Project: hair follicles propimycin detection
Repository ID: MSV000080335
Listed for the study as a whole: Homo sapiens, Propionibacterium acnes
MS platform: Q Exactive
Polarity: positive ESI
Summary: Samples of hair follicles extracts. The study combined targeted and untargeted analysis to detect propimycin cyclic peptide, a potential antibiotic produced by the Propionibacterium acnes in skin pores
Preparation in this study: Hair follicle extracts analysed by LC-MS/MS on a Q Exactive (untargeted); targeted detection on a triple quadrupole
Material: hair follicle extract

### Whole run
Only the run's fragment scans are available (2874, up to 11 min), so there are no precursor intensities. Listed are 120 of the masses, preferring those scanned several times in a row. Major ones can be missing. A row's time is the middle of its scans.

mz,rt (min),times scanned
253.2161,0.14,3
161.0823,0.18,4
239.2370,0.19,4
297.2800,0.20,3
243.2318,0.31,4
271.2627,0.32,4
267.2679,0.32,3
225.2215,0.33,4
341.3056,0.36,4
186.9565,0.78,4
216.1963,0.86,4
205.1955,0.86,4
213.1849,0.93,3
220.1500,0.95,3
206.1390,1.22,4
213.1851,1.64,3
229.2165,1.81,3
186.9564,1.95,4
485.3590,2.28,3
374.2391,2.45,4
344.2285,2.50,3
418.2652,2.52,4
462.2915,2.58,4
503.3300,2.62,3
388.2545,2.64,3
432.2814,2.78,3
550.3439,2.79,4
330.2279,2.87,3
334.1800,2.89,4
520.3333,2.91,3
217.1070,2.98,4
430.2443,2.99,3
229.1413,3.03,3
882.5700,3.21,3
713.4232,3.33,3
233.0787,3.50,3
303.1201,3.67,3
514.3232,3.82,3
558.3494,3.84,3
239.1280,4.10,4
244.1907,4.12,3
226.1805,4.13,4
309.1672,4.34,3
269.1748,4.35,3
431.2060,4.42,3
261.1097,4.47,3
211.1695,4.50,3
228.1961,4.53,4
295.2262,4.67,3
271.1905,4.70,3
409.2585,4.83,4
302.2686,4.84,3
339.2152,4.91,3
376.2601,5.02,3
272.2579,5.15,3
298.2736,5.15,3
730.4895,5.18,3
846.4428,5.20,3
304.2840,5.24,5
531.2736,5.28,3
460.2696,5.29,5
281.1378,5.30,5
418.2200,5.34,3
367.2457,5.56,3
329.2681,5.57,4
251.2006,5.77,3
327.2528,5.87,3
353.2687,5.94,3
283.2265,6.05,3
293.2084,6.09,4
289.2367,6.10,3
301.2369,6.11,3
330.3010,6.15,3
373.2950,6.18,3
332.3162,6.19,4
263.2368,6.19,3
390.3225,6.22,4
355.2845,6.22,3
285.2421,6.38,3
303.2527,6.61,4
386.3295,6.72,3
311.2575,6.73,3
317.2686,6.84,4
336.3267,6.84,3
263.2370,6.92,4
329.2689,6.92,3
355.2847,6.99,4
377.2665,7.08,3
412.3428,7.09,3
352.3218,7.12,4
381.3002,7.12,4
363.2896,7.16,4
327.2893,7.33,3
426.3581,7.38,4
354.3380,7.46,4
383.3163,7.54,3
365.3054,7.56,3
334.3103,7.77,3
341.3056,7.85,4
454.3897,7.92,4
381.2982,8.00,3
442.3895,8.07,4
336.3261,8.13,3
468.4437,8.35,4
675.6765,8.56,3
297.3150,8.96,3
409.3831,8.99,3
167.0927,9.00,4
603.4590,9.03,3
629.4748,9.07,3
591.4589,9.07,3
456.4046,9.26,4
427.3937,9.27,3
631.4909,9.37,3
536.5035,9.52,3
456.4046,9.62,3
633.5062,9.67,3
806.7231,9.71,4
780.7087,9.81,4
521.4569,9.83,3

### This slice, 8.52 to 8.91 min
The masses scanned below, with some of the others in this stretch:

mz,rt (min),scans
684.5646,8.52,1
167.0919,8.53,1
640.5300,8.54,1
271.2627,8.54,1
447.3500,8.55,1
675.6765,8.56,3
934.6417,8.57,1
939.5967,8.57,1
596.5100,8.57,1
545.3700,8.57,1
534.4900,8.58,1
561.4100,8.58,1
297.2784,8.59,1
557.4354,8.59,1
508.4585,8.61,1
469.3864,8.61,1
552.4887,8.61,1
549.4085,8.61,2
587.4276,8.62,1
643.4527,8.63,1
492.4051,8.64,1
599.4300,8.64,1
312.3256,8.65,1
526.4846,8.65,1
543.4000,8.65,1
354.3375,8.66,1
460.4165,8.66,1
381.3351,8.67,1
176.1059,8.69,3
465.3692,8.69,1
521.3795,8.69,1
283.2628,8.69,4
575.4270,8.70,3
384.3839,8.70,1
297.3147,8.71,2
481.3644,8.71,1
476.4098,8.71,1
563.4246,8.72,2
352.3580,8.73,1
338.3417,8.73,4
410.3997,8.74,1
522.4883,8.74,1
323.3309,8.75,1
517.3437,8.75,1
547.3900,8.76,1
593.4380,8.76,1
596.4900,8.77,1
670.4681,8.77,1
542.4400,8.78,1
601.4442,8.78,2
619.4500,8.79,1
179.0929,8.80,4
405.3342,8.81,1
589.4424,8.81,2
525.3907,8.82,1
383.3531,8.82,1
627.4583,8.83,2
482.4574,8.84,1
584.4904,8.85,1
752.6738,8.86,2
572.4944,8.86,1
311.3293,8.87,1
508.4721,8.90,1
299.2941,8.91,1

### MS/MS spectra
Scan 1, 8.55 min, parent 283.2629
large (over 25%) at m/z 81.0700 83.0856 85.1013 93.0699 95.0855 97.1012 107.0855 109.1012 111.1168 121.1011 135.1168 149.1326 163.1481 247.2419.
Likely formula C18H34O2 ([M+H]+, ion C18H35O2+). Confidence 0.87. Class: Fatty Acyls.
Peak formulas, by exact mass:
  247.2419 = C18H31+ (2 H2O lost)
  111.1168 = C8H15+ (C10H20O2 lost)
  109.1012 = C8H13+ (C10H22O2 lost)
  107.0855 = C8H11+
  97.1012 = C7H13+ (C11H22O2 lost)
  95.0855 = C7H11+ (C11H24O2 lost)
  93.0699 = C7H9+
  85.1013 = C6H13+ (C12H22O2 lost)
  83.0856 = C6H11+
  81.0700 = C6H9+

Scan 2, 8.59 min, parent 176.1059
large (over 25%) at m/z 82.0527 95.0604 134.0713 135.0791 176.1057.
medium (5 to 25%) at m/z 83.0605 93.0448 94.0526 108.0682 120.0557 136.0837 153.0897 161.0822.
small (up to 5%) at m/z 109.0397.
Unassigned.

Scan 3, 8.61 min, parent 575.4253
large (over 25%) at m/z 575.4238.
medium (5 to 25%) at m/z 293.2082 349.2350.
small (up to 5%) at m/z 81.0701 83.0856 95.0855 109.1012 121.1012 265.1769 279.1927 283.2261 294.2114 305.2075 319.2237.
Fragments with one fitting formula: 109.1012 C8H13+, 95.0855 C7H11+, 83.0856 C6H11+, 81.0701 C6H9+.

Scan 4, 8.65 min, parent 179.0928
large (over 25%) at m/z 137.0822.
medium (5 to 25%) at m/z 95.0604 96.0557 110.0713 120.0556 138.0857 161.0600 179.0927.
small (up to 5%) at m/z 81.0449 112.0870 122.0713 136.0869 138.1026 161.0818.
Likely formula C8H10N4O ([M+H]+, ion C8H11N4O+). Confidence 0.83.
Peak formulas, by exact mass:
  179.0927 = C8H11N4O+ precursor
  137.0822 = C6H9N4+ (C2H2O lost)
  136.0869 = C7H10N3+ (HNCO lost)
  120.0556 = C6H6N3+ (C2H5NO lost)
  110.0713 = C5H8N3+ (C3H3NO lost)
  96.0557 = C4H6N3+ (C4H5NO lost)
  95.0604 = C5H7N2+ (C3H4N2O lost)

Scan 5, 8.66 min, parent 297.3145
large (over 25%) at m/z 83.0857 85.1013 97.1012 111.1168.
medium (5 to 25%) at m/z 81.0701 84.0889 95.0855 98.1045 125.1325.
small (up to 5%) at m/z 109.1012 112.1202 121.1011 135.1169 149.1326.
Best ion formula, uncertain: C20H41O+. Confidence 0.78.
Peak formulas, by exact mass:
  125.1325 = C9H17+ (C11H24O lost)
  111.1168 = C8H15+ (C12H26O lost)
  109.1012 = C8H13+
  97.1012 = C7H13+
  95.0855 = C7H11+
  85.1013 = C6H13+
  83.0857 = C6H11+
  81.0701 = C6H9+

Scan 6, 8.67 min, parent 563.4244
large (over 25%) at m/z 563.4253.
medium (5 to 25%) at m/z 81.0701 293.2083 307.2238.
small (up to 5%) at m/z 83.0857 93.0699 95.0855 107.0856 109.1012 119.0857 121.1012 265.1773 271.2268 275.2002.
Fragments with one fitting formula: 119.0857 C9H11+, 109.1012 C8H13+, 107.0856 C8H11+, 95.0855 C7H11+, 93.0699 C7H9+, 83.0857 C6H11+, 81.0701 C6H9+.

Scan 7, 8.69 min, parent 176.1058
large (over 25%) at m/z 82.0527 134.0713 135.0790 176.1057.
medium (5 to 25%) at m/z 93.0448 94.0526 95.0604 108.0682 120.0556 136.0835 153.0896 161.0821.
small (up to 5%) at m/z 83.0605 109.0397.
Best ion formula, uncertain: C11H14NO+. The call may need more than this one scan.

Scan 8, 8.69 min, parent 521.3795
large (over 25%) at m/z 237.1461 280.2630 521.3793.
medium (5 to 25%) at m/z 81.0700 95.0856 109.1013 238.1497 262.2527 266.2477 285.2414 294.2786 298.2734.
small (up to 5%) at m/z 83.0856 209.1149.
Fragments with one fitting formula: 109.1013 C8H13+, 95.0856 C7H11+, 83.0856 C6H11+, 81.0700 C6H9+.

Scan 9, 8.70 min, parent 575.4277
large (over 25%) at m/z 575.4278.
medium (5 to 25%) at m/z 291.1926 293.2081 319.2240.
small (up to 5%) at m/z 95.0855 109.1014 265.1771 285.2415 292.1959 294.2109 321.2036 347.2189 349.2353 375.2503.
Best ion formula, uncertain: C33H60NaO6+.
Peak formulas, by exact mass:
  575.4278 = C33H60NaO6+ precursor
  375.2503 = C21H36NaO4+
  349.2353 = C19H34NaO4+
  347.2189 = C19H32NaO4+
  321.2036 = C17H30NaO4+
  319.2240 = C18H32NaO3+
  293.2081 = C16H30NaO3+
  291.1926 = C16H28NaO3+
  285.2415 = C17H33O3+
  265.1771 = C14H26NaO3+
  109.1014 = C8H13+
  95.0855 = C7H11+

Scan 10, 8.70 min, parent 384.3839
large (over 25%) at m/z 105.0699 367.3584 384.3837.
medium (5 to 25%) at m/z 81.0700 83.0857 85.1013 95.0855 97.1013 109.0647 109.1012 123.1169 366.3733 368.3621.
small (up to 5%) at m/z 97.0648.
Likely formula C24H49NO2 ([M+H]+, ion C24H50NO2+). Confidence 0.94.
Candidates for C24H49NO2 [M+H]+, with the chance of each:
  NAE 22:0, CCCCCCCCCCCCCCCCCCCCCC(=O)NCCO 0.25
  something else 0.75
Peak formulas, by exact mass:
  384.3837 = C24H50NO2+ precursor
  367.3584 = C24H47O2+ (NH3 lost)
  366.3733 = C24H48NO+ (H2O lost)
  109.1012 = C8H13+
  109.0647 = C7H9O+
  105.0699 = C8H9+
  97.1013 = C7H13+
  97.0648 = C6H9O+
  95.0855 = C7H11+
  85.1013 = C6H13+
  83.0857 = C6H11+
  81.0700 = C6H9+

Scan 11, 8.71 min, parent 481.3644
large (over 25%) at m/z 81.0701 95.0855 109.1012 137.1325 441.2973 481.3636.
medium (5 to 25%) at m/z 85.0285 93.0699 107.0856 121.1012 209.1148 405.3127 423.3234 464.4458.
Likely formula C30H50O3 ([M+Na]+, ion C30H50NaO3+). Another ion of the same compound would help confirm this. Confidence 0.79.
Peak formulas, by exact mass:
  481.3636 = C30H50NaO3+ precursor
  423.3234 = C27H44NaO2+ (C3H6O lost)
  405.3127 = C27H42NaO+ (C3H8O2 lost)
  209.1148 = C10H18NaO3+
  137.1325 = C10H17+
  109.1012 = C8H13+
  107.0856 = C8H11+
  95.0855 = C7H11+
  93.0699 = C7H9+
  85.0285 = C4H5O2+
  81.0701 = C6H9+

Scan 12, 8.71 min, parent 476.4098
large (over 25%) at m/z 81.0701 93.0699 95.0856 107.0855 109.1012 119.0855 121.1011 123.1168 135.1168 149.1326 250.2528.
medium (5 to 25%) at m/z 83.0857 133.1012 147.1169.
Elutes with scan 11, and the two masses fit one molecule, C30H50O3, as [M+Na]+ there and [M+NH4]+ here. So this ion is probably C30H54NO3+.
Peak formulas, by exact mass:
  250.2528 = C17H32N+
  147.1169 = C11H15+
  133.1012 = C10H13+
  119.0855 = C9H11+
  109.1012 = C8H13+
  107.0855 = C8H11+
  95.0856 = C7H11+
  93.0699 = C7H9+
  83.0857 = C6H11+
  81.0701 = C6H9+

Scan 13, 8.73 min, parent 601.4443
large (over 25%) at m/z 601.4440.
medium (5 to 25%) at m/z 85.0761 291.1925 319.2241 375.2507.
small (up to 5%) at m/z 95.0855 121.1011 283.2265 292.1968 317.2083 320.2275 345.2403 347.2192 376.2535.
Best ion formula, uncertain: C35H62NaO6+.
Peak formulas, by exact mass:
  601.4440 = C35H62NaO6+ precursor
  375.2507 = C21H36NaO4+
  347.2192 = C19H32NaO4+
  345.2403 = C20H34NaO3+
  319.2241 = C18H32NaO3+
  317.2083 = C18H30NaO3+
  291.1925 = C16H28NaO3+
  283.2265 = C17H31O3+
  95.0855 = C7H11+

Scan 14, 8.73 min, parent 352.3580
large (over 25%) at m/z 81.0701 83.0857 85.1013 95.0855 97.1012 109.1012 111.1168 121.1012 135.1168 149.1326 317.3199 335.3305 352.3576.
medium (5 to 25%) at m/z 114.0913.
Tentatively the lipid FA 23:1 amide (C23H45NO, [M+H]+). Confidence 0.51.
Peak formulas, by exact mass:
  352.3576 = C23H46NO+ precursor
  335.3305 = C23H43O+ (NH3 lost)
  317.3199 = C23H41+ (H2O + NH3 lost)
  114.0913 = C6H12NO+
  111.1168 = C8H15+
  109.1012 = C8H13+
  97.1012 = C7H13+
  95.0855 = C7H11+
  85.1013 = C6H13+
  83.0857 = C6H11+
  81.0701 = C6H9+

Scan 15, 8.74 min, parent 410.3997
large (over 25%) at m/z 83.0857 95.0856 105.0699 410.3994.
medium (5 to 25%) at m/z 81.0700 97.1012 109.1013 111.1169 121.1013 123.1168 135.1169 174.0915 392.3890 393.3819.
Best ion formula, uncertain: C26H52NO2+. Confidence 0.70.
Peak formulas, by exact mass:
  410.3994 = C26H52NO2+ precursor
  392.3890 = C26H50NO+ (H2O lost)
  111.1169 = C8H15+
  109.1013 = C8H13+
  105.0699 = C8H9+
  97.1012 = C7H13+
  95.0856 = C7H11+
  83.0857 = C6H11+
  81.0700 = C6H9+

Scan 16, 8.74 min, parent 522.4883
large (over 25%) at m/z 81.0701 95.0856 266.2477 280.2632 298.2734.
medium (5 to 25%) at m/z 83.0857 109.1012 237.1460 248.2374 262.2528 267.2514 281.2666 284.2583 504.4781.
Ion formula C33H64NO3+; adduct and structure open. Confidence 0.96.
Peak formulas, by exact mass:
  504.4781 = C33H62NO2+ (H2O lost)
  298.2734 = C18H36NO2+
  284.2583 = C17H34NO2+
  280.2632 = C18H34NO+
  266.2477 = C17H32NO+
  262.2528 = C18H32N+
  248.2374 = C17H30N+
  109.1012 = C8H13+
  95.0856 = C7H11+
  83.0857 = C6H11+
  81.0701 = C6H9+

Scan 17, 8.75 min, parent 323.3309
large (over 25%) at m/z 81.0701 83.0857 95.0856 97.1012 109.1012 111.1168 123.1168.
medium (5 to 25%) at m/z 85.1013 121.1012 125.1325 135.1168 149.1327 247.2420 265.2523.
Best ion formula, uncertain: C22H43O+. Confidence 0.85.
Peak formulas, by exact mass:
  265.2523 = C18H33O+ (C4H10 lost)
  125.1325 = C9H17+ (C13H26O lost)
  111.1168 = C8H15+
  109.1012 = C8H13+
  97.1012 = C7H13+
  95.0856 = C7H11+
  85.1013 = C6H13+
  83.0857 = C6H11+
  81.0701 = C6H9+

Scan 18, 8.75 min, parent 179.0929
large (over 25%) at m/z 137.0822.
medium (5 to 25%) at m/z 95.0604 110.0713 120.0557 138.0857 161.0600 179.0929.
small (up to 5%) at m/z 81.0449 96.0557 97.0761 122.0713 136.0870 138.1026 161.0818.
Likely formula C8H10N4O ([M+H]+, ion C8H11N4O+). Confidence 0.83.
Peak formulas, by exact mass:
  179.0929 = C8H11N4O+ precursor
  161.0818 = C8H9N4+ (H2O lost)
  137.0822 = C6H9N4+ (C2H2O lost)
  120.0557 = C6H6N3+ (C2H5NO lost)
  110.0713 = C5H8N3+ (C3H3NO lost)
  96.0557 = C4H6N3+ (C4H5NO lost)
  95.0604 = C5H7N2+ (C3H4N2O lost)

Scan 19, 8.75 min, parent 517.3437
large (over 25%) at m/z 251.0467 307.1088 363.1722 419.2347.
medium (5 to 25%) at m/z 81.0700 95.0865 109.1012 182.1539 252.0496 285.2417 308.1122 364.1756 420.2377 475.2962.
Likely formula C31H49O4P ([M+H]+, ion C31H50O4P+). Confidence 0.91. Class: Organic phosphoric acids and derivatives.
Candidates for C31H49O4P [M+H]+, with the chance of each:
  CC(C)OP(=O)(Oc1ccc(C(C)(C)C)cc1C(C)(C)C)Oc1ccc(C(C)(C)C)cc1C(C)(C)C (in silico) 0.14
  CCCOP(=O)(Oc1ccc(C(C)(C)C)cc1C(C)(C)C)Oc1ccc(C(C)(C)C)cc1C(C)(C)C (in silico) 0.06
  something else 0.80
Peak formulas, by exact mass:
  475.2962 = C28H44O4P+ (C3H6 lost)
  419.2347 = C24H36O4P+ (C7H14 lost)
  363.1722 = C20H28O4P+ (C11H22 lost)
  307.1088 = C16H20O4P+
  251.0467 = C12H12O4P+
  109.1012 = C8H13+
  95.0865 = C7H11+
  81.0700 = C6H9+

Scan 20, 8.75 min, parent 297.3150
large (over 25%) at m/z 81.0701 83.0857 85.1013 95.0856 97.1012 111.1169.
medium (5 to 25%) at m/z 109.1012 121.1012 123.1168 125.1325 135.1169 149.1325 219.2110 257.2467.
Best ion formula, uncertain: C20H41O+. Confidence 0.78.
Peak formulas, by exact mass:
  125.1325 = C9H17+ (C11H24O lost)
  111.1169 = C8H15+ (C12H26O lost)
  109.1012 = C8H13+
  97.1012 = C7H13+
  95.0856 = C7H11+
  85.1013 = C6H13+
  83.0857 = C6H11+
  81.0701 = C6H9+

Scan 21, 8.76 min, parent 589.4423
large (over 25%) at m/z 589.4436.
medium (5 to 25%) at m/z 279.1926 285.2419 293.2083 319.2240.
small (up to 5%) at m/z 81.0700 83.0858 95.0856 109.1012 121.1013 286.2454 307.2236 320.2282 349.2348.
Best ion formula, uncertain: C34H62NaO6+.
Peak formulas, by exact mass:
  589.4436 = C34H62NaO6+ precursor
  349.2348 = C19H34NaO4+
  319.2240 = C18H32NaO3+
  307.2236 = C17H32NaO3+
  293.2083 = C16H30NaO3+
  285.2419 = C17H33O3+
  279.1926 = C15H28NaO3+
  109.1012 = C8H13+
  95.0856 = C7H11+
  83.0858 = C6H11+
  81.0700 = C6H9+

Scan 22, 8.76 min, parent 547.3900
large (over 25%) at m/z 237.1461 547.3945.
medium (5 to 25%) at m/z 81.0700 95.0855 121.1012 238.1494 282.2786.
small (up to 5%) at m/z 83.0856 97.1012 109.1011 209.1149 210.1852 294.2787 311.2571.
Fragments with one fitting formula: 109.1011 C8H13+, 97.1012 C7H13+, 95.0855 C7H11+, 83.0856 C6H11+, 81.0700 C6H9+.

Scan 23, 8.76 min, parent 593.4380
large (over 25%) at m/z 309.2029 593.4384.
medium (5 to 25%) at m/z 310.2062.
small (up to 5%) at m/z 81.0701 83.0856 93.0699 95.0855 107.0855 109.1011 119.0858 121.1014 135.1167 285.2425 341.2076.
Best ion formula, uncertain: C33H62NaO7+. Another ion of the same compound would help confirm this. Confidence 0.72.
Peak formulas, by exact mass:
  593.4384 = C33H62NaO7+ precursor
  309.2029 = C16H30NaO4+

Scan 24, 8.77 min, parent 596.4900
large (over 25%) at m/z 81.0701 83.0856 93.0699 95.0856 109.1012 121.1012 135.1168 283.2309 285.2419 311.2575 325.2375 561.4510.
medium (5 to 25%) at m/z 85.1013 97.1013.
Best ion formula, uncertain: C35H66NO6+. Another ion of the same compound would help confirm this. Confidence 0.86.
Peak formulas, by exact mass:
  561.4510 = C35H61O5+ (H2O + NH3 lost)
  325.2375 = C19H33O4+
  311.2575 = C19H35O3+
  285.2419 = C17H33O3+
  283.2309 = C20H29N+•
  109.1012 = C8H13+
  97.1013 = C7H13+
  95.0856 = C7H11+
  93.0699 = C7H9+
  85.1013 = C6H13+
  83.0856 = C6H11+
  81.0701 = C6H9+

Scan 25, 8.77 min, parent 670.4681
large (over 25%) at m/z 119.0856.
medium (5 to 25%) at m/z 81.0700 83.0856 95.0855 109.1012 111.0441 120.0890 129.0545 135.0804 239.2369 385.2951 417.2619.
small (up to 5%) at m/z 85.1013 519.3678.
Likely formula C40H60O7 ([M+NH4]+, ion C40H64NO7+). Confidence 0.78.
Peak formulas, by exact mass:
  519.3678 = C31H51O6+ (C9H13NO lost)
  417.2619 = C25H37O5+
  385.2951 = C22H41O5+
  239.2369 = C16H31O+
  135.0804 = C9H11O+
  129.0545 = C6H9O3+
  119.0856 = C9H11+
  111.0441 = C6H7O2+
  109.1012 = C8H13+
  95.0855 = C7H11+
  85.1013 = C6H13+
  83.0856 = C6H11+
  81.0700 = C6H9+

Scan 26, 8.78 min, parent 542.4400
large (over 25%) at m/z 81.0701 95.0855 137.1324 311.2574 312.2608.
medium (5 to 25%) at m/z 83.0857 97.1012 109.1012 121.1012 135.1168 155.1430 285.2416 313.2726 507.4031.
Neutral losses: H2O + NH3 to 507.4031. Candidate ion formulas, none certain: C31H60NO6+, score 0.61. Under C31H60NO6+: assigned product ions: 507.4031 C31H55O5+, 313.2726 C19H37O3+, 311.2574 C19H35O3+, 285.2416 C17H33O3+, 155.1430 C10H19O+, 137.1324 C10H17+, 109.1012 C8H13+, 97.1012 C7H13+, 95.0855 C7H11+, 83.0857 C6H11+, 81.0701 C6H9+.

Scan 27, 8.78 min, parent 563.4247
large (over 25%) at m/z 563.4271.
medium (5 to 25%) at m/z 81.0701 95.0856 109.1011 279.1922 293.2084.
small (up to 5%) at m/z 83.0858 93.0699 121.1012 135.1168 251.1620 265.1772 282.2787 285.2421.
Fragments with one fitting formula: 109.1011 C8H13+, 95.0856 C7H11+, 93.0699 C7H9+, 83.0858 C6H11+, 81.0701 C6H9+.

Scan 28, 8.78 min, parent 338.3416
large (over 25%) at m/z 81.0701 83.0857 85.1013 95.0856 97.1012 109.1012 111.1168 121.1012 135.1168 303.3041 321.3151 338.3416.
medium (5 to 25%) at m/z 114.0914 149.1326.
[M+H]+ of FA 22:1 amide, C22H43NO; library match, given at the level the spectrum supports. Belongs to fatty acid amide.
Peak formulas, by exact mass:
  338.3416 = C22H44NO+ precursor
  321.3151 = C22H41O+ (NH3 lost)
  303.3041 = C22H39+ (H2O + NH3 lost)
  114.0914 = C6H12NO+
  111.1168 = C8H15+
  109.1012 = C8H13+
  97.1012 = C7H13+
  95.0856 = C7H11+
  85.1013 = C6H13+
  83.0857 = C6H11+
  81.0701 = C6H9+

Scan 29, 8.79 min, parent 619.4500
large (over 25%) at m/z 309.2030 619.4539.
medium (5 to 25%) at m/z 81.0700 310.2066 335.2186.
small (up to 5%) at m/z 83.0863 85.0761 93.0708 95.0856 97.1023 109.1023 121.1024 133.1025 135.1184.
Fragments with one fitting formula: 95.0856 C7H11+, 85.0761 C4H9N2+, 81.0700 C6H9+.

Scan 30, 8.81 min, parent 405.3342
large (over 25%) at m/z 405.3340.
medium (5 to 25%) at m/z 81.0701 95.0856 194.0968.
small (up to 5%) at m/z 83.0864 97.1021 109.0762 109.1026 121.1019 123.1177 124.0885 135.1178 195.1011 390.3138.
Ion formula C24H46NaO3+; adduct and structure open. Another ion of the same compound would help confirm this.

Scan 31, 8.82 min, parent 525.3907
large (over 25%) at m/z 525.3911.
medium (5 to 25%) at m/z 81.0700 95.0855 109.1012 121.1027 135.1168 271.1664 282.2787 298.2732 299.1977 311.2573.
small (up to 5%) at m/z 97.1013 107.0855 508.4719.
Fragments with one fitting formula: 109.1012 C8H13+, 107.0855 C8H11+, 97.1013 C7H13+, 95.0855 C7H11+, 81.0700 C6H9+. Candidate ion formulas, none certain: C29H53N2O6+, score 0.27.

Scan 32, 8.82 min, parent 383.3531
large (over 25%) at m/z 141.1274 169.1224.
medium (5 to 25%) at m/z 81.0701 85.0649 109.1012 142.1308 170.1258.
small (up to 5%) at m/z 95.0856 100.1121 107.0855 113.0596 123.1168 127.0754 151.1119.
Likely formula C24H46O3 ([M+H]+, ion C24H47O3+). Confidence 0.94. Class: Fatty Acyls.
Peak formulas, by exact mass:
  169.1224 = C10H17O2+
  141.1274 = C9H17O+
  127.0754 = C7H11O2+
  109.1012 = C8H13+
  95.0856 = C7H11+
  85.0649 = C5H9O+
  81.0701 = C6H9+

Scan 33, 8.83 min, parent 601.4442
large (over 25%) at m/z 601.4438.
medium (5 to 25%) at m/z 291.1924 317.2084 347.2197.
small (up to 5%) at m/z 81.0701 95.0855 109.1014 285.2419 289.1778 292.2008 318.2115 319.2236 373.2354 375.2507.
Best ion formula, uncertain: C35H62NaO6+.
Peak formulas, by exact mass:
  601.4438 = C35H62NaO6+ precursor
  375.2507 = C21H36NaO4+
  373.2354 = C21H34NaO4+
  347.2197 = C19H32NaO4+
  319.2236 = C18H32NaO3+
  317.2084 = C18H30NaO3+
  291.1924 = C16H28NaO3+
  289.1778 = C16H26NaO3+
  285.2419 = C17H33O3+
  109.1014 = C8H13+
  95.0855 = C7H11+
  81.0701 = C6H9+

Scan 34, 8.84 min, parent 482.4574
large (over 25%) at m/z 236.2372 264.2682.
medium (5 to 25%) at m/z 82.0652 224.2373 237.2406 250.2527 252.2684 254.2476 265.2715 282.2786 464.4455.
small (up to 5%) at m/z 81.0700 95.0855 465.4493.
[M+H]+ of Cer 30:1;O2, C30H59NO3 (rule-based lipid annotation).
Peak formulas, by exact mass:
  464.4455 = C30H58NO2+ (H2O lost)
  282.2786 = C18H36NO+
  264.2682 = C18H34N+
  254.2476 = C16H32NO+
  252.2684 = C17H34N+
  250.2527 = C17H32N+
  236.2372 = C16H30N+
  224.2373 = C15H30N+
  95.0855 = C7H11+
  82.0652 = C5H8N+
  81.0700 = C6H9+

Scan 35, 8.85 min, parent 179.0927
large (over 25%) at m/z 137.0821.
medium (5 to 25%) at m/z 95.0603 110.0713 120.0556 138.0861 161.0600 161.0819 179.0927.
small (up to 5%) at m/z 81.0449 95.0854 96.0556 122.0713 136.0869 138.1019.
Likely formula C8H10N4O ([M+H]+, ion C8H11N4O+). Confidence 0.83.
Peak formulas, by exact mass:
  179.0927 = C8H11N4O+ precursor
  161.0819 = C8H9N4+ (H2O lost)
  137.0821 = C6H9N4+ (C2H2O lost)
  120.0556 = C6H6N3+ (C2H5NO lost)
  110.0713 = C5H8N3+ (C3H3NO lost)
  96.0556 = C4H6N3+ (C4H5NO lost)
  95.0603 = C5H7N2+ (C3H4N2O lost)
  81.0449 = C4H5N2+ (C4H6N2O lost)

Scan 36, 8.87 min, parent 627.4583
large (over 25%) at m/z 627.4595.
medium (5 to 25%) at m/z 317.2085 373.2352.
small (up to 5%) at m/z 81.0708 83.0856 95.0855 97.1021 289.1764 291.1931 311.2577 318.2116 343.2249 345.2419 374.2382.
Fragments with one fitting formula: 97.1021 C7H13+, 95.0855 C7H11+, 83.0856 C6H11+, 81.0708 C6H9+.

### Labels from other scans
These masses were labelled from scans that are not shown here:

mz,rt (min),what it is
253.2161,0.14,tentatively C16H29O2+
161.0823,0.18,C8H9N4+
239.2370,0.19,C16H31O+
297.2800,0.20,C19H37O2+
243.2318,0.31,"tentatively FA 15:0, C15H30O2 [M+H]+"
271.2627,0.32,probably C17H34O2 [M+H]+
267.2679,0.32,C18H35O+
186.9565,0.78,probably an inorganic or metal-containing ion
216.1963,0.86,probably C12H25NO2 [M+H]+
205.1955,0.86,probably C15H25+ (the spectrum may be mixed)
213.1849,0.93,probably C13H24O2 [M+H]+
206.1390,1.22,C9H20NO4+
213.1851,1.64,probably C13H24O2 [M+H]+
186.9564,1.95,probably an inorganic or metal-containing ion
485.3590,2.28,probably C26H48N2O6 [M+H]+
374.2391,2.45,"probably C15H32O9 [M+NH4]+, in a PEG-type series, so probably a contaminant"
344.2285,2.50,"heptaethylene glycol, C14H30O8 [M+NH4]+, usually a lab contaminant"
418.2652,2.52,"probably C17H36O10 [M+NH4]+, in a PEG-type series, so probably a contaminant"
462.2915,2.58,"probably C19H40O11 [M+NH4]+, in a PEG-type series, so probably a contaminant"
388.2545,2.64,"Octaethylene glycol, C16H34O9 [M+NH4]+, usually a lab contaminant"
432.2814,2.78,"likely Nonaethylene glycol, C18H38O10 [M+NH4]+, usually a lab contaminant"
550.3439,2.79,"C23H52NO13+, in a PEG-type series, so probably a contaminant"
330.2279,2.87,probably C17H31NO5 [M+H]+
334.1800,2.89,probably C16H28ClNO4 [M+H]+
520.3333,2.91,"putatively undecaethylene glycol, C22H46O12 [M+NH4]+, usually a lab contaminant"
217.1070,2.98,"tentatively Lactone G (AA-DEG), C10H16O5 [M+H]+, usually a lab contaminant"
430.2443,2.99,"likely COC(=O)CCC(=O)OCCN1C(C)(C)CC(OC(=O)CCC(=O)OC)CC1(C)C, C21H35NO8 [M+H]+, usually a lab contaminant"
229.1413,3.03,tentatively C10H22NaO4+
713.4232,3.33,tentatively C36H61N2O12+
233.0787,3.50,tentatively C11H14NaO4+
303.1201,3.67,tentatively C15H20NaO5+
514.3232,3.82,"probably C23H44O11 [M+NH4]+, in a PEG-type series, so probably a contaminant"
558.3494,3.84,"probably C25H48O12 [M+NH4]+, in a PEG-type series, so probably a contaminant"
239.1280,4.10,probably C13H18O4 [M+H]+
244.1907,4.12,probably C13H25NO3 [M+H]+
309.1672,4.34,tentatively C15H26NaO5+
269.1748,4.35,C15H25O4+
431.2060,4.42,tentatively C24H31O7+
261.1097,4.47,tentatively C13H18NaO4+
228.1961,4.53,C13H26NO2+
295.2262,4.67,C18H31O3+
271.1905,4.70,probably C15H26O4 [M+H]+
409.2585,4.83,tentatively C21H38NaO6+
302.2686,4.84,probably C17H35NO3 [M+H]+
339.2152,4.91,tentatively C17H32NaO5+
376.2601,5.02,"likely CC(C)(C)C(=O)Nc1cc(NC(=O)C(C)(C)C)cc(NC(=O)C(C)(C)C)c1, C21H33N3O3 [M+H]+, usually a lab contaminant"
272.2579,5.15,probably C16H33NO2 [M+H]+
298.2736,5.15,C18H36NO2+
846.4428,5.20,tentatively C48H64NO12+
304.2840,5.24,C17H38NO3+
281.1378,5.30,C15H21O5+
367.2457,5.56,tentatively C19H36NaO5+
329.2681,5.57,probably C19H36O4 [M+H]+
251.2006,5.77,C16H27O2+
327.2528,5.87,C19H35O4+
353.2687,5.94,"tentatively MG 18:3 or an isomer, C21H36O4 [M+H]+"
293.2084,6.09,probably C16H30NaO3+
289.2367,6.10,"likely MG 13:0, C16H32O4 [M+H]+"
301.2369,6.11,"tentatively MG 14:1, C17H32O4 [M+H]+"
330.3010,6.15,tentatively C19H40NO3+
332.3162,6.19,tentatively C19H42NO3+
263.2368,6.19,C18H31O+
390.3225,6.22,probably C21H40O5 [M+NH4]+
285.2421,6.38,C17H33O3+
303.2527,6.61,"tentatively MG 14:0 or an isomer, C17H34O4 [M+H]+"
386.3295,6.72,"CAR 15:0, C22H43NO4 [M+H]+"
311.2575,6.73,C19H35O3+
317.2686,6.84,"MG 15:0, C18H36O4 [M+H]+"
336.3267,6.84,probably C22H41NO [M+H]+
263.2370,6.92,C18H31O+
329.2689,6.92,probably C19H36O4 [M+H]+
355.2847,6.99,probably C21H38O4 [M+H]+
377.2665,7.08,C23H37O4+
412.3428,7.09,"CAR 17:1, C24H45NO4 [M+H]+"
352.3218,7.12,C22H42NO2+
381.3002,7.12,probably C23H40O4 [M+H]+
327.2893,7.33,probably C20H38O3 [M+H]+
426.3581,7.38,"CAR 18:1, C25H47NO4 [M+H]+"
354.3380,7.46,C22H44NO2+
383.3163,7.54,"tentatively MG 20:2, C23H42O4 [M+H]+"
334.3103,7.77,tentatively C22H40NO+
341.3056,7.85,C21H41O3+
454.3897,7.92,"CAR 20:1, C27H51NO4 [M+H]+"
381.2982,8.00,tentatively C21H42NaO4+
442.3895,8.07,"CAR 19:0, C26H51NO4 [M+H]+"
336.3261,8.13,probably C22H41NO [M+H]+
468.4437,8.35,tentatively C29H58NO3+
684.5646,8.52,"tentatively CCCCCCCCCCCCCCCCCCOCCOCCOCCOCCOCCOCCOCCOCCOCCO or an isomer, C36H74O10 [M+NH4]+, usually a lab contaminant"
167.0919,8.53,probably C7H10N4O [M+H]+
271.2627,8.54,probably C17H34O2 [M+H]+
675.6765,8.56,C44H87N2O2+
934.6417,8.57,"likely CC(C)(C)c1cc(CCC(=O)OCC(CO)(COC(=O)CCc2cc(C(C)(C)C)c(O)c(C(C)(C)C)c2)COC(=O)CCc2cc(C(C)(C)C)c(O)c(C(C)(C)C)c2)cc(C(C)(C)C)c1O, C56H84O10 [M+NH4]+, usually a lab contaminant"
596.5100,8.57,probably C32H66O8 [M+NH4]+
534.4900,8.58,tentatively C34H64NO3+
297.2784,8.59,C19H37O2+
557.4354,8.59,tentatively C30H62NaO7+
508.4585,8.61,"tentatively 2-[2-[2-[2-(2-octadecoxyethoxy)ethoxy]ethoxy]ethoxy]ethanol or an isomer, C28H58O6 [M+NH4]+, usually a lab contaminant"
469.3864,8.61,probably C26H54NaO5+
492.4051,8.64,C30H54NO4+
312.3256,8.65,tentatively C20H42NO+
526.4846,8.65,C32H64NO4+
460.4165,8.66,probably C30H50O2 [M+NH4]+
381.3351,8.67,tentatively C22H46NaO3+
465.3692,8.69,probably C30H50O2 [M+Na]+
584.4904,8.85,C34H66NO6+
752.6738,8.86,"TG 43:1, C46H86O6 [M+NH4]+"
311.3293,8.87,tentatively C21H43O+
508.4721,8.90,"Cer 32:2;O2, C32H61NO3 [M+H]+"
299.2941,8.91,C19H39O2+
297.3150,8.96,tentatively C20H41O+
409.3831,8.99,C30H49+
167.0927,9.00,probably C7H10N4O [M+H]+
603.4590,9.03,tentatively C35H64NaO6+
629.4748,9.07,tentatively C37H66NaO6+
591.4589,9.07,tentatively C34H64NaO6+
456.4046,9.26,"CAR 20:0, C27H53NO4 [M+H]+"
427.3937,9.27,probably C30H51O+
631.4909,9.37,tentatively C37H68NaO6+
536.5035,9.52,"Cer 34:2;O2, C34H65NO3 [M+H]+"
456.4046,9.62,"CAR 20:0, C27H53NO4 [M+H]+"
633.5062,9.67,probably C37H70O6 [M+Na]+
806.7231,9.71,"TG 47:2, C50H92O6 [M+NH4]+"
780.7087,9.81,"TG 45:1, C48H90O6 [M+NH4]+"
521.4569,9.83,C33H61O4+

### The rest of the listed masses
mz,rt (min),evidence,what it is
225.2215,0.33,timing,probably [M+H-H2O]+ of the molecule that gives 243.2318 (tentatively FA 15:0)
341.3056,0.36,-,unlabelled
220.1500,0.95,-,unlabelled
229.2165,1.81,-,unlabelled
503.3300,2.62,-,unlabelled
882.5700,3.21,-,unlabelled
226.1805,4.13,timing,probably [M+H-H2O]+ of the molecule that gives 244.1907 (C13H25NO3)
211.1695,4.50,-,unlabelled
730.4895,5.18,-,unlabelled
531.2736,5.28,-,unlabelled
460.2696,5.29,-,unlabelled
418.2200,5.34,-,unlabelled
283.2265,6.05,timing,probably [M+H-H2O]+ of the molecule that gives 301.2369 (tentatively MG 14:1)
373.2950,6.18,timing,probably [M+H]+ of the molecule that gives 390.3225 (C21H40O5)
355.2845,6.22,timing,probably [M+H-H2O]+ of the molecule that gives 390.3225 (C21H40O5)
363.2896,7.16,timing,probably [M+H-H2O]+ of the molecule that gives 381.3002 (C23H40O4)
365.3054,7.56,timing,probably [M+H-H2O]+ of the molecule that gives 383.3163 (tentatively MG 20:2)
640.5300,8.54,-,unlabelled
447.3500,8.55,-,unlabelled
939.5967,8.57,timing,"probably [M+Na]+ of the molecule that gives 934.6417 (C56H84O10), usually a lab contaminant"
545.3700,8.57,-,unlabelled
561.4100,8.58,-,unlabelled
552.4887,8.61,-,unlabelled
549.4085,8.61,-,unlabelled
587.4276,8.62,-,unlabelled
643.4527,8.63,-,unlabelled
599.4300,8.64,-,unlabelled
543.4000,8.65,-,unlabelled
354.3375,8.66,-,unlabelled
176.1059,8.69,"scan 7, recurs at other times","tentatively C11H14NO+ (perhaps background, or a peak's tail)"
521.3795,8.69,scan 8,unlabelled
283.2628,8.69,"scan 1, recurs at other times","probably C18H34O2 [M+H]+ (perhaps background, or a peak's tail)"
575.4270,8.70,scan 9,tentatively C33H60NaO6+
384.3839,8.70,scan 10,probably C24H49NO2 [M+H]+
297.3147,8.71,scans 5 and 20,tentatively C20H41O+
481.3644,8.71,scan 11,probably C30H50O3 [M+Na]+
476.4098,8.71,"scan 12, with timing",probably [M+NH4]+ of the molecule that gives 481.3644 (C30H50O3)
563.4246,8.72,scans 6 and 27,unlabelled
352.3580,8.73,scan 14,"tentatively FA 23:1 amide, C23H45NO [M+H]+, usually a lab contaminant"
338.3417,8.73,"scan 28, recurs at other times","putatively FA 22:1 amide, C22H43NO [M+H]+, usually a lab contaminant (perhaps background, or a peak's tail)"
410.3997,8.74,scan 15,tentatively C26H52NO2+
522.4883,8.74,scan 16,C33H64NO3+
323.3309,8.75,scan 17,tentatively C22H43O+
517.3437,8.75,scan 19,probably C31H49O4P [M+H]+
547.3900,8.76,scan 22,unlabelled
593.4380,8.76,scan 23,tentatively C33H62NaO7+
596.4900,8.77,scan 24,tentatively C35H66NO6+
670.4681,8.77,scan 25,probably C40H60O7 [M+NH4]+
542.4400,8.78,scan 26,unlabelled
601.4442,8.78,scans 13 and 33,tentatively C35H62NaO6+
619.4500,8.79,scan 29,unlabelled
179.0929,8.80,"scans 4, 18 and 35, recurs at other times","probably C8H10N4O [M+H]+ (perhaps background, or a peak's tail)"
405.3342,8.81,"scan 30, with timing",probably [M+Na]+ of the molecule that gives 383.3531 (C24H46O3)
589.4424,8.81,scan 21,tentatively C34H62NaO6+
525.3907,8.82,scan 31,unlabelled
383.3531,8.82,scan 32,probably C24H46O3 [M+H]+
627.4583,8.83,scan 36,unlabelled
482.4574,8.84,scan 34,"Cer 30:1;O2, C30H59NO3 [M+H]+"
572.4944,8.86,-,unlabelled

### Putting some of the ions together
- At 0.31 min, 2 masses probably come from one molecule, tentatively FA 15:0 (C15H30O2): 243.2318 [M+H]+ and 225.2215 [M+H-H2O]+.
- At 4.12 min, 2 masses probably come from one molecule, C13H25NO3: 244.1907 [M+H]+ and 226.1805 [M+H-H2O]+.
- At 6.11 min, 2 masses probably come from one molecule, tentatively MG 14:1 (C17H32O4): 301.2369 [M+H]+ and 283.2265 [M+H-H2O]+.
- At 6.22 min, 3 masses probably come from one molecule, C21H40O5: 390.3225 [M+NH4]+, 373.2950 [M+H]+ and 355.2845 [M+H-H2O]+.
- At 7.12 min, 2 masses probably come from one molecule, C23H40O4: 381.3002 [M+H]+ and 363.2896 [M+H-H2O]+.
- At 7.54 min, 2 masses probably come from one molecule, tentatively MG 20:2 (C23H42O4): 383.3163 [M+H]+ and 365.3054 [M+H-H2O]+.
- At 8.57 min, 2 masses probably come from one molecule, likely CC(C)(C)c1cc(CCC(=O)OCC(CO)(COC(=O)CCc2cc(C(C)(C)C)c(O)c(C(C)(C)C)c2)COC(=O)CCc2cc(C(C)(C)C)c(O)c(C(C)(C)C)c2)cc(C(C)(C)C)c1O (C56H84O10), usually a lab contaminant: 934.6417 [M+NH4]+ and 939.5967 [M+Na]+.
- At 8.71 min, 2 masses probably come from one molecule, C30H50O3: 481.3644 [M+Na]+ and 476.4098 [M+NH4]+.
- At 8.82 min, 2 masses probably come from one molecule, C24H46O3: 383.3531 [M+H]+ and 405.3342 [M+Na]+.